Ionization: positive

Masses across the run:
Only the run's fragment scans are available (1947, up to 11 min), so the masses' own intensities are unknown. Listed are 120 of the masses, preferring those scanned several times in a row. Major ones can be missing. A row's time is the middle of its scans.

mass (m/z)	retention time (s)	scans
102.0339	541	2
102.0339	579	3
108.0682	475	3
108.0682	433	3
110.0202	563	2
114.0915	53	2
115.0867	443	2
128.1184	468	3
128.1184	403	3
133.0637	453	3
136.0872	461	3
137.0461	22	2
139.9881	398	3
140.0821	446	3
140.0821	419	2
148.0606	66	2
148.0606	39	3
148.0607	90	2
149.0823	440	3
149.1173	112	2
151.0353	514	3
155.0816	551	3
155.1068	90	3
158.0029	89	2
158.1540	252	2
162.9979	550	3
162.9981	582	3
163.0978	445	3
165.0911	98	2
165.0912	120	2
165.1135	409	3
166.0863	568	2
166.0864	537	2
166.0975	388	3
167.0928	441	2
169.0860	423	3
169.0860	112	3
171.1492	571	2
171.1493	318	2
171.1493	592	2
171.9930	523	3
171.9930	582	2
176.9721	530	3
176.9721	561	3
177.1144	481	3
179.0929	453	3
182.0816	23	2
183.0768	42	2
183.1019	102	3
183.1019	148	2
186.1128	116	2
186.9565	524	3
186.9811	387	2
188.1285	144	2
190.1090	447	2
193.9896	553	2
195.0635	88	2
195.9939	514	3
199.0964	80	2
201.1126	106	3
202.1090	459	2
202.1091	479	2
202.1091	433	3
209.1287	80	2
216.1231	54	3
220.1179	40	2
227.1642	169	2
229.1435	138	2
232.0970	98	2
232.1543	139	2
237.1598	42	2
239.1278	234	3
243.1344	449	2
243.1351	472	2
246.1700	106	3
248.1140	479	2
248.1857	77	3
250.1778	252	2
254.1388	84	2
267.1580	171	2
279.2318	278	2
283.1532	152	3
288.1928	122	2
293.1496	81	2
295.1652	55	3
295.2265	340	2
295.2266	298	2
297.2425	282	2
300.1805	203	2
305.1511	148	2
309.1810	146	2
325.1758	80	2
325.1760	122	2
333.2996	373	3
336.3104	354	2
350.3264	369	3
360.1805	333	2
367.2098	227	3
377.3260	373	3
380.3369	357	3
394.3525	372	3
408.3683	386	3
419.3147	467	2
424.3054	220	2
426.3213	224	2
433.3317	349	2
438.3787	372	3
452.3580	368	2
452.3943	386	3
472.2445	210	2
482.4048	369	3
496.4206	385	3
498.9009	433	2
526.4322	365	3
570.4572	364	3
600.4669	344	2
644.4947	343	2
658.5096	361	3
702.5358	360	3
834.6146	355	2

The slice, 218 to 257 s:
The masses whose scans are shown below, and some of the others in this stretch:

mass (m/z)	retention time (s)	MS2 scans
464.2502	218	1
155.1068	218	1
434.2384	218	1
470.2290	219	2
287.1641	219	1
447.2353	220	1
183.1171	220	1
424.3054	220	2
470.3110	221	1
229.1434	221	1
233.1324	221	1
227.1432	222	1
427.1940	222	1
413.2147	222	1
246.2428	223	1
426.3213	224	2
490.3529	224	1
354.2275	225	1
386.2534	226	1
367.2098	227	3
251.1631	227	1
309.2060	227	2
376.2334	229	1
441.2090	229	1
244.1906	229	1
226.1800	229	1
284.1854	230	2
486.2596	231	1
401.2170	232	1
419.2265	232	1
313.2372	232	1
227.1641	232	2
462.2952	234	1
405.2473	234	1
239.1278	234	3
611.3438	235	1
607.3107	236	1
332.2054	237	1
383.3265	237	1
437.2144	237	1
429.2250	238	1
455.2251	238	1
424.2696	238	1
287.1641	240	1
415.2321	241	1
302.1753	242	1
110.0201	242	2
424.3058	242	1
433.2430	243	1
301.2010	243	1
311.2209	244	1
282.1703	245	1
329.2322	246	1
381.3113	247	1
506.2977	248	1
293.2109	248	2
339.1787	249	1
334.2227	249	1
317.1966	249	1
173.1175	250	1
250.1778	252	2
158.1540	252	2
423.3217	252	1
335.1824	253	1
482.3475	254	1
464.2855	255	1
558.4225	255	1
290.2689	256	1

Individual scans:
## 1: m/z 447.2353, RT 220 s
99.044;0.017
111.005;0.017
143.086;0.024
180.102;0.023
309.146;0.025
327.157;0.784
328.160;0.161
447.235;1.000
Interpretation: [M+Na]+ of C23H36O7; best candidate, uncertain: pravastatin, CCC(C)C(=O)OC1CC(O)C=C2C=CC(C)C(CCC(O)CC(O)CC(=O)O)C21.
Chance of each structure for C23H36O7 [M+Na]+:
  pravastatin, CCC(C)C(=O)OC1CC(O)C=C2C=CC(C)C(CCC(O)CC(O)CC(=O)O)C21 65%
  CCC(C)C(=O)OC1CC=CC2=CC(O)C(C)C(CCC(O)CC(O)CC(=O)O)C21 12%
  CCC(O)CC(O)C(C(=O)O)C1C(C)C=CC2=CC(O)CC(OC(=O)C(C)CC)C21 4%
  CCC(C)C(=O)OC1(O)CC(O)C=C2C=CC(C)C(CCCCC(O)CC(=O)O)C21 3%
  not listed 16%

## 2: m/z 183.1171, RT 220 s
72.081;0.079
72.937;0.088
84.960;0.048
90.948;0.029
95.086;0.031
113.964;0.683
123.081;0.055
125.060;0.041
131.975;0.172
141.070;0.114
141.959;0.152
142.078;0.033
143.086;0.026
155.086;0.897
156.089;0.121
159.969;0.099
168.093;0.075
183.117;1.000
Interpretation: Neutral losses: C2H4 to 155.086, C3H6 to 141.070. Ion formula C14H15+; adduct and structure open. This scan alone may not settle the call.

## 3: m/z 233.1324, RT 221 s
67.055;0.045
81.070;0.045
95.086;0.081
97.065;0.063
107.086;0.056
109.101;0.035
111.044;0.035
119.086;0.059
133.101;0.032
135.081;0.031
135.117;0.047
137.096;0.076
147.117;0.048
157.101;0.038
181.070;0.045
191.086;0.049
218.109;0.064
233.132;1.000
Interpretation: Neutral losses: C3H6 to 191.086. Best ion formula, uncertain: C18H17+. This scan alone may not settle the call.

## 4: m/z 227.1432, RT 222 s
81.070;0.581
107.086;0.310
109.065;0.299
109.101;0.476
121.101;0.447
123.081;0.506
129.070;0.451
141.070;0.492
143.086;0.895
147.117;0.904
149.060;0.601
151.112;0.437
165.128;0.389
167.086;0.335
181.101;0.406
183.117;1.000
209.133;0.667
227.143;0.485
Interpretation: Assigned product ions: 209.133 C16H17+, 183.117 C14H15+, 147.117 C11H15+, 143.086 C11H11+. Best ion formula, uncertain: C16H19O+.

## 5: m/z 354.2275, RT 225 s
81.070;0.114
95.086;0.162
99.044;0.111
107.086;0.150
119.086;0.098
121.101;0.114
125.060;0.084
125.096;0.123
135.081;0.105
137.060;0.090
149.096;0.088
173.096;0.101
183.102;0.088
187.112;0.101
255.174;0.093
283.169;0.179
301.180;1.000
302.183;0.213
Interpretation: C19H32NO5+; most likely C19H28O5 as [M+NH4]+. No structure assigned.

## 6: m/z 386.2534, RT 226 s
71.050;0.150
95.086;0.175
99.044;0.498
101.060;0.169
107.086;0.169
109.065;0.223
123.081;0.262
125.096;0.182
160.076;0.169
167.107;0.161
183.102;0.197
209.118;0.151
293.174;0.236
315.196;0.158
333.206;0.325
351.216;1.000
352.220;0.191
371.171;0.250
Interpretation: C20H36NO6+; most likely C20H32O6 as [M+NH4]+. No structure assigned.

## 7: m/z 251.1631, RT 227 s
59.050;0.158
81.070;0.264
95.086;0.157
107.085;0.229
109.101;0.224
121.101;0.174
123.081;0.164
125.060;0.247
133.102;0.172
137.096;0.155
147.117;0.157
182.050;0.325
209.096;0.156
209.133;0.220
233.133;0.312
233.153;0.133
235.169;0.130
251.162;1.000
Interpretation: Neutral losses: H2O to 233.153. By mass alone: 125.060 C7H9O2+, 121.101 C9H13+, 109.101 C8H13+, 107.085 C8H11+, 81.070 C6H9+. No formula scored well. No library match.

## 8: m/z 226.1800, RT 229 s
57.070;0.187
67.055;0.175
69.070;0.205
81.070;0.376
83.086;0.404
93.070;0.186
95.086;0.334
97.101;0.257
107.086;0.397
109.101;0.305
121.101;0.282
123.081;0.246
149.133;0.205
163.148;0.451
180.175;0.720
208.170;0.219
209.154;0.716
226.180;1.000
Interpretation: Ion formula C13H24NO2+; adduct and structure open.

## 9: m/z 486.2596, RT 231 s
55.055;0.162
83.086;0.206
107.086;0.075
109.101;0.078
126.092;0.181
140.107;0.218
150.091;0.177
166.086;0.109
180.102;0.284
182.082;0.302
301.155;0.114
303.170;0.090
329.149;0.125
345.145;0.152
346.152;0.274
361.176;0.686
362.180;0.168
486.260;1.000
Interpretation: Best ion formula, uncertain: C26H36N3O6+.

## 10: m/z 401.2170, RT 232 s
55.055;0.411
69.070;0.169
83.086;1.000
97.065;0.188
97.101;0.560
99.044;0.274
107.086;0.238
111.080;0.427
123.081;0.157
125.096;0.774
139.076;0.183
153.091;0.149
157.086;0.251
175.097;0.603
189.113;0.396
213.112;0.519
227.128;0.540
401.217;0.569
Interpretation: Assigned ions: 175.097 C8H15O4+, 125.096 C8H13O+, 97.101 C7H13+, 83.086 C6H11+. Best ion formula, uncertain: C20H33O8+.

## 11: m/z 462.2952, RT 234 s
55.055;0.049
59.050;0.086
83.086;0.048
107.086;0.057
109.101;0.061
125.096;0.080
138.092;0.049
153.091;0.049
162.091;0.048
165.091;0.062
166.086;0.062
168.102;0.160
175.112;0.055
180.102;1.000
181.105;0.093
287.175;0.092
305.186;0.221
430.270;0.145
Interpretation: Neutral losses: CH4O to 430.270. By mass alone: 125.096 C8H13O+, 109.101 C8H13+, 107.086 C8H11+, 59.050 C3H7O+. Candidate ion formulas, none certain: C25H40N3O5+, score 0.12. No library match.

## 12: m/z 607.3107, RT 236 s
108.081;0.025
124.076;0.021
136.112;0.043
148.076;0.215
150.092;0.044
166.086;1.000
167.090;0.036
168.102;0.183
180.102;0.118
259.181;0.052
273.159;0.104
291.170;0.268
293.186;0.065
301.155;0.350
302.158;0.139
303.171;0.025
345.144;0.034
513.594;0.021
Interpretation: Fragment formulas: 301.155 C17H21N2O3+, 291.170 C16H23N2O3+, 166.086 C9H12NO2+. C33H43N4O7+; most likely C33H42N4O7 as [M+H]+. No structure assigned. Class: Tetrapyrroles and derivatives.

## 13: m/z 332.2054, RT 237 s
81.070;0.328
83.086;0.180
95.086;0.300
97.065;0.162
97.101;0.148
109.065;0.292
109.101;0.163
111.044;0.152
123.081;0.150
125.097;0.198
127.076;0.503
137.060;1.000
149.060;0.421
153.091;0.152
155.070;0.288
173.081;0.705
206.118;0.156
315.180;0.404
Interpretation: C16H30NO6+; most likely C16H26O6 as [M+NH4]+. No structure assigned.

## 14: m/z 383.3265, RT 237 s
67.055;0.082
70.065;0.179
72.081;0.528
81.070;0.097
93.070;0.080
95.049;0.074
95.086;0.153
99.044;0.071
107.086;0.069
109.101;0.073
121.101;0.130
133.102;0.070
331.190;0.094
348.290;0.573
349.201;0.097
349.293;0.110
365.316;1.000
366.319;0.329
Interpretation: C22H43N2O3+; most likely C22H42N2O3 as [M+H]+. No structure assigned.

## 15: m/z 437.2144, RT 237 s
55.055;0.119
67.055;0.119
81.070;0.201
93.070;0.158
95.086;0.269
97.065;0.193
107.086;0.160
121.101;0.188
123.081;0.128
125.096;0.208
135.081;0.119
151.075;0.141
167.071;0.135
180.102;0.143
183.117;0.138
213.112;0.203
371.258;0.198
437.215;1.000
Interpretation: C21H34NaO8+; most likely C21H34O8 as [M+Na]+. No structure assigned. Another ion of the same compound would help confirm this.

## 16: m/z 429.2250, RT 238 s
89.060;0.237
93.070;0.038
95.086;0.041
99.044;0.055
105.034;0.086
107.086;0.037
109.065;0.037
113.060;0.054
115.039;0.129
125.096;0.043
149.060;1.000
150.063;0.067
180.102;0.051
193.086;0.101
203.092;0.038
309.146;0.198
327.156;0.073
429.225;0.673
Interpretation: C23H34NaO6+; most likely C23H34O6 as [M+Na]+. No structure assigned. Another ion of the same compound would help confirm this.

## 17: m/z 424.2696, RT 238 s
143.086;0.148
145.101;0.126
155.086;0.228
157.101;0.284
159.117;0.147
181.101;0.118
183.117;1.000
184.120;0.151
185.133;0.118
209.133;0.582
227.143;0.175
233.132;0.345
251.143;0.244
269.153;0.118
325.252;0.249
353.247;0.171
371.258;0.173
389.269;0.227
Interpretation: Appears at about the same time as scan 16, and together they fit one molecule, C23H34O6, as [M+Na]+ there and [M+NH4]+ here. That would make the ion C23H38NO6+.
Chance of each structure for C23H34O6 [M+NH4]+:
  pravastatin lactone, CCC(C)C(=O)OC1CC(O)C=C2C=CC(C)C(CCC3CC(O)CC(=O)O3)C21 11%
  CC(C)CC(=O)OC1CC(O)C=C2C=CC(C)C(CCC3CC(O)CC(=O)O3)C21 6%
  CCC(C)C(=O)OC1CC(O)C=C2C=CC(C)C(CCC(O)CC=CC(=O)O)C21 3%
  CCC(C)C(=O)OC1CC=CC2=CC(O)C(C)C(CCC3CC(O)CC(=O)O3)C21 3%
  not listed 77%

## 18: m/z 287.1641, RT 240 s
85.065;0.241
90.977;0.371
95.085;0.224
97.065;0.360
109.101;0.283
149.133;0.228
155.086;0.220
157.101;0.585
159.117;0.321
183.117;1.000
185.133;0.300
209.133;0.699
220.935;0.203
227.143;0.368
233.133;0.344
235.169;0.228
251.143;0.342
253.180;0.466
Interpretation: Fragment formulas: 227.143 C16H19O+, 209.133 C16H17+, 183.117 C14H15+, 157.101 C12H13+. Ion formula C18H23O3+; adduct and structure open.

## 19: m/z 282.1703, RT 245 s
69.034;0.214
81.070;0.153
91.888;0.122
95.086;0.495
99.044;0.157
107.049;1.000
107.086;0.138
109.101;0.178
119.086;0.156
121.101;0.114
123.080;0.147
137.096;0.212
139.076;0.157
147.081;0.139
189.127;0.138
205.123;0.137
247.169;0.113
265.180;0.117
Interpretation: C15H24NO4+; most likely C15H20O4 as [M+NH4]+. No structure assigned.

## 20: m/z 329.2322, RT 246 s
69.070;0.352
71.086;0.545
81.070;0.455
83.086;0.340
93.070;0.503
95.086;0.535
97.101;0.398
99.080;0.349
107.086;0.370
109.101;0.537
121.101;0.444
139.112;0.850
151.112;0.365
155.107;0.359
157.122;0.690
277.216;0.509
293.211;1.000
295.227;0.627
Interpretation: Fragments: 157.122 C9H17O2+, 109.101 C8H13+, 95.086 C7H11+, 71.086 C5H11+. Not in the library, but it fragments like FA 18:3;O offset by +34.0055 = +H2O2. That gives C18H32O5 ([M+H]+). Treat the relationship as a lead only.

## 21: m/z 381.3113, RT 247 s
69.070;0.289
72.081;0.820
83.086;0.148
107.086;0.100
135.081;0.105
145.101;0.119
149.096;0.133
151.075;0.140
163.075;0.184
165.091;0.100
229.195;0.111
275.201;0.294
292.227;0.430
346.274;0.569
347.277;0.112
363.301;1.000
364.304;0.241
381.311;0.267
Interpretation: C22H41N2O3+; most likely C22H40N2O3 as [M+H]+. No structure assigned.

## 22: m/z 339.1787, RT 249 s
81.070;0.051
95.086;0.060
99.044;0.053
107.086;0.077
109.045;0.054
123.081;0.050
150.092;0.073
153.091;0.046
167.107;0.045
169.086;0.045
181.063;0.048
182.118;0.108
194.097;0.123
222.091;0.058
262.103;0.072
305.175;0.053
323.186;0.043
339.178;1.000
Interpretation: C16H28NaO6+; most likely C16H28O6 as [M+Na]+. No structure assigned. Another ion of the same compound would help confirm this.

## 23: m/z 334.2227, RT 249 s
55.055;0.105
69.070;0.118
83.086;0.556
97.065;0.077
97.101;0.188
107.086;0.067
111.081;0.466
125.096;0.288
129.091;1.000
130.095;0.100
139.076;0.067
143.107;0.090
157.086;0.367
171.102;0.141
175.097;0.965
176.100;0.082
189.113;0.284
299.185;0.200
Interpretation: Comes out with scan 22, and together they fit one molecule, C16H28O6, as [M+Na]+ there and [M+NH4]+ here. That would make the ion C16H32NO6+.

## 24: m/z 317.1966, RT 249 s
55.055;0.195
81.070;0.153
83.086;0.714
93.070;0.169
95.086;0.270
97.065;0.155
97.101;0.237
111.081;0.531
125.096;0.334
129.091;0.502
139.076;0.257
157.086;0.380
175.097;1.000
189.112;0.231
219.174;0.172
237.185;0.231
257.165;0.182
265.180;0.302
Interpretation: Elutes with scan 22, and the two masses fit one molecule, C16H28O6, as [M+Na]+ there and [M+H]+ here. The ion is then C16H29O6+.
Chance of each structure for C16H28O6 [M+H]+:
  O=C(O)CCCCCCCOC(=O)CCCCCCC(=O)O (in silico) 14%
  CCC(CCCC(=O)O)COC(=O)CCCCCCC(=O)O (in silico) 4%
  not listed 82%

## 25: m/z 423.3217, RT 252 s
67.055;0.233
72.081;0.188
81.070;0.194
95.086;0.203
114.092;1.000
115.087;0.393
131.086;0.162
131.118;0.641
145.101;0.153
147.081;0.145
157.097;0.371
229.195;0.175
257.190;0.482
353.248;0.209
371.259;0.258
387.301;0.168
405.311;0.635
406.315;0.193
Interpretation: Fragment formulas: 405.311 C24H41N2O3+, 131.118 C6H15N2O+, 114.092 C6H12NO+. C24H43N2O4+; most likely C24H42N2O4 as [M+H]+. No structure assigned.

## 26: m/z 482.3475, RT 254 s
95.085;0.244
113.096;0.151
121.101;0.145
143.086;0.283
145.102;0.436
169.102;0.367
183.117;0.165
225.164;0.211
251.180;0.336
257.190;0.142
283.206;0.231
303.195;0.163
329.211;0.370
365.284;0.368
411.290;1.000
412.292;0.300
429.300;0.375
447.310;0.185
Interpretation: C27H48NO6+; most likely C27H44O6 as [M+NH4]+. No structure assigned. Class: Steroids and steroid derivatives.
Chance of each structure for C27H44O6 [M+NH4]+:
  Ecdysone, CC(C(O)CCC(C)(C)O)C1CCC2(O)C3=CC(=O)C4CC(O)C(O)CC4(C)C3CCC12C 15%
  Ponasterone A, CC(C)CCC(O)C(C)(O)C1CCC2(O)C3=CC(=O)C4CC(O)C(O)CC4(C)C3CCC12C 8%
  CC(=CCCC(C)C1CCC2C3C(O)CC4CC(O)CC(O)C4(C)C3CC(O)C12C)C(=O)O 3%
  not listed 74%

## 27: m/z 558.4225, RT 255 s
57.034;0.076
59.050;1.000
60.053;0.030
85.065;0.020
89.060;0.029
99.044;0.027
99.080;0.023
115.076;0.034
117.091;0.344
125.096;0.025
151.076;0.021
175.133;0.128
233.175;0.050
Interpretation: Likely PPG (9), CC(O)COC(C)COC(C)COC(C)COC(C)COC(C)COC(C)COC(C)COC(C)CO (C27H56O10, [M+NH4]+). Class: Organooxygen compounds.
Chance of each structure for C27H56O10 [M+NH4]+:
  PPG (9), CC(O)COC(C)COC(C)COC(C)COC(C)COC(C)COC(C)COC(C)COC(C)CO 88%
  not listed 12%

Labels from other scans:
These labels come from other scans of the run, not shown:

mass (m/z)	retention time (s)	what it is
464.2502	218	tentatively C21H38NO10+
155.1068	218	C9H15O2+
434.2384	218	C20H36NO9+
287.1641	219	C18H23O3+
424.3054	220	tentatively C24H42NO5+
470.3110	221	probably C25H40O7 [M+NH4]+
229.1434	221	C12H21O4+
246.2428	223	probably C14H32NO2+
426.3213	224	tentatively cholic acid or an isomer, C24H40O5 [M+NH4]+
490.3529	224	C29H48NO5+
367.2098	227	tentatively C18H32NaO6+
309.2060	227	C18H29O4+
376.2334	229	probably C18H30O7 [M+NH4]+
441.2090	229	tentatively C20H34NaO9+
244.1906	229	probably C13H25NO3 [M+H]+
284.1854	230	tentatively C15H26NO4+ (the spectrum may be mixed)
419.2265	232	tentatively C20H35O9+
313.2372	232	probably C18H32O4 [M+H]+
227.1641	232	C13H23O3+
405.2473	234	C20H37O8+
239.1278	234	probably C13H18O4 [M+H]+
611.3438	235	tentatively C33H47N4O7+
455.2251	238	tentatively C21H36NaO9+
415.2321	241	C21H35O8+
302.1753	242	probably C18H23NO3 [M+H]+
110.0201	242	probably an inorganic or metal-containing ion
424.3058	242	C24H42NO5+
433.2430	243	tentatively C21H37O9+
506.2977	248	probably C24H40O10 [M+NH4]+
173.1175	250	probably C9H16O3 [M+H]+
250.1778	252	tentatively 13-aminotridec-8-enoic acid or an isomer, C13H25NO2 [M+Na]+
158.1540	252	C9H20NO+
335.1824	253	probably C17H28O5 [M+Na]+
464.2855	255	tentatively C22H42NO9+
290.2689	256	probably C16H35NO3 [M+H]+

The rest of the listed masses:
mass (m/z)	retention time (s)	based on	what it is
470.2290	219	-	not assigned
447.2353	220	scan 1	tentatively pravastatin, C23H36O7 [M+Na]+
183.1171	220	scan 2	probably C14H15+
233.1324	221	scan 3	tentatively C18H17+
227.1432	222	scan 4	tentatively C16H19O+
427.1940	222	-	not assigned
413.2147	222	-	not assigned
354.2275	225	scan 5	probably C19H28O5 [M+NH4]+
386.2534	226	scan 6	probably C20H32O6 [M+NH4]+
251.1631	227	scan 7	not assigned
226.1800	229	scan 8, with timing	probably [M+H-H2O]+ of the molecule that gives 244.1906 (C13H25NO3)
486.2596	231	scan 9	tentatively C26H36N3O6+
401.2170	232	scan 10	tentatively C20H33O8+
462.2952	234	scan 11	not assigned
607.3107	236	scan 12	probably C33H42N4O7 [M+H]+
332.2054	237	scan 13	probably C16H26O6 [M+NH4]+
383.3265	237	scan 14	probably C22H42N2O3 [M+H]+
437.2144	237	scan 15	probably C21H34O8 [M+Na]+
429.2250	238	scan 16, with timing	probably [M+Na]+ of the molecule that gives 424.2696 (C23H34O6)
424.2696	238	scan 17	probably C23H34O6 [M+NH4]+
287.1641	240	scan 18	C18H23O3+
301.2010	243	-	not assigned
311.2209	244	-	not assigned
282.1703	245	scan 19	probably C15H20O4 [M+NH4]+
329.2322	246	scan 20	probably C18H32O5 [M+H]+
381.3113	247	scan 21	probably C22H40N2O3 [M+H]+
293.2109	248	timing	probably [M+H-2H2O]+ of the molecule that gives 329.2322 (C18H32O5)
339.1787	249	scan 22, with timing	probably [M+Na]+ of the molecule that gives 317.1966 (C16H28O6)
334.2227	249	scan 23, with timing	probably [M+NH4]+ of the molecule that gives 317.1966 (C16H28O6)
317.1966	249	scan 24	probably C16H28O6 [M+H]+
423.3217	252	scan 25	probably C24H42N2O4 [M+H]+
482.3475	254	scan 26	probably C27H44O6 [M+NH4]+
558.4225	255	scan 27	likely PPG (9), C27H56O10 [M+NH4]+, usually a lab contaminant

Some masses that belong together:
- At 229 s, 2 masses probably come from one molecule, C13H25NO3: 244.1906 [M+H]+ and 226.1800 [M+H-H2O]+.
- At 238 s, 2 masses probably come from one molecule, C23H34O6: 424.2696 [M+NH4]+ and 429.2250 [M+Na]+.
- At 246 s, 2 masses probably come from one molecule, C18H32O5: 329.2322 [M+H]+ and 293.2109 [M+H-2H2O]+.
- At 249 s, 3 masses probably come from one molecule, C16H28O6: 317.1966 [M+H]+, 339.1787 [M+Na]+ and 334.2227 [M+NH4]+.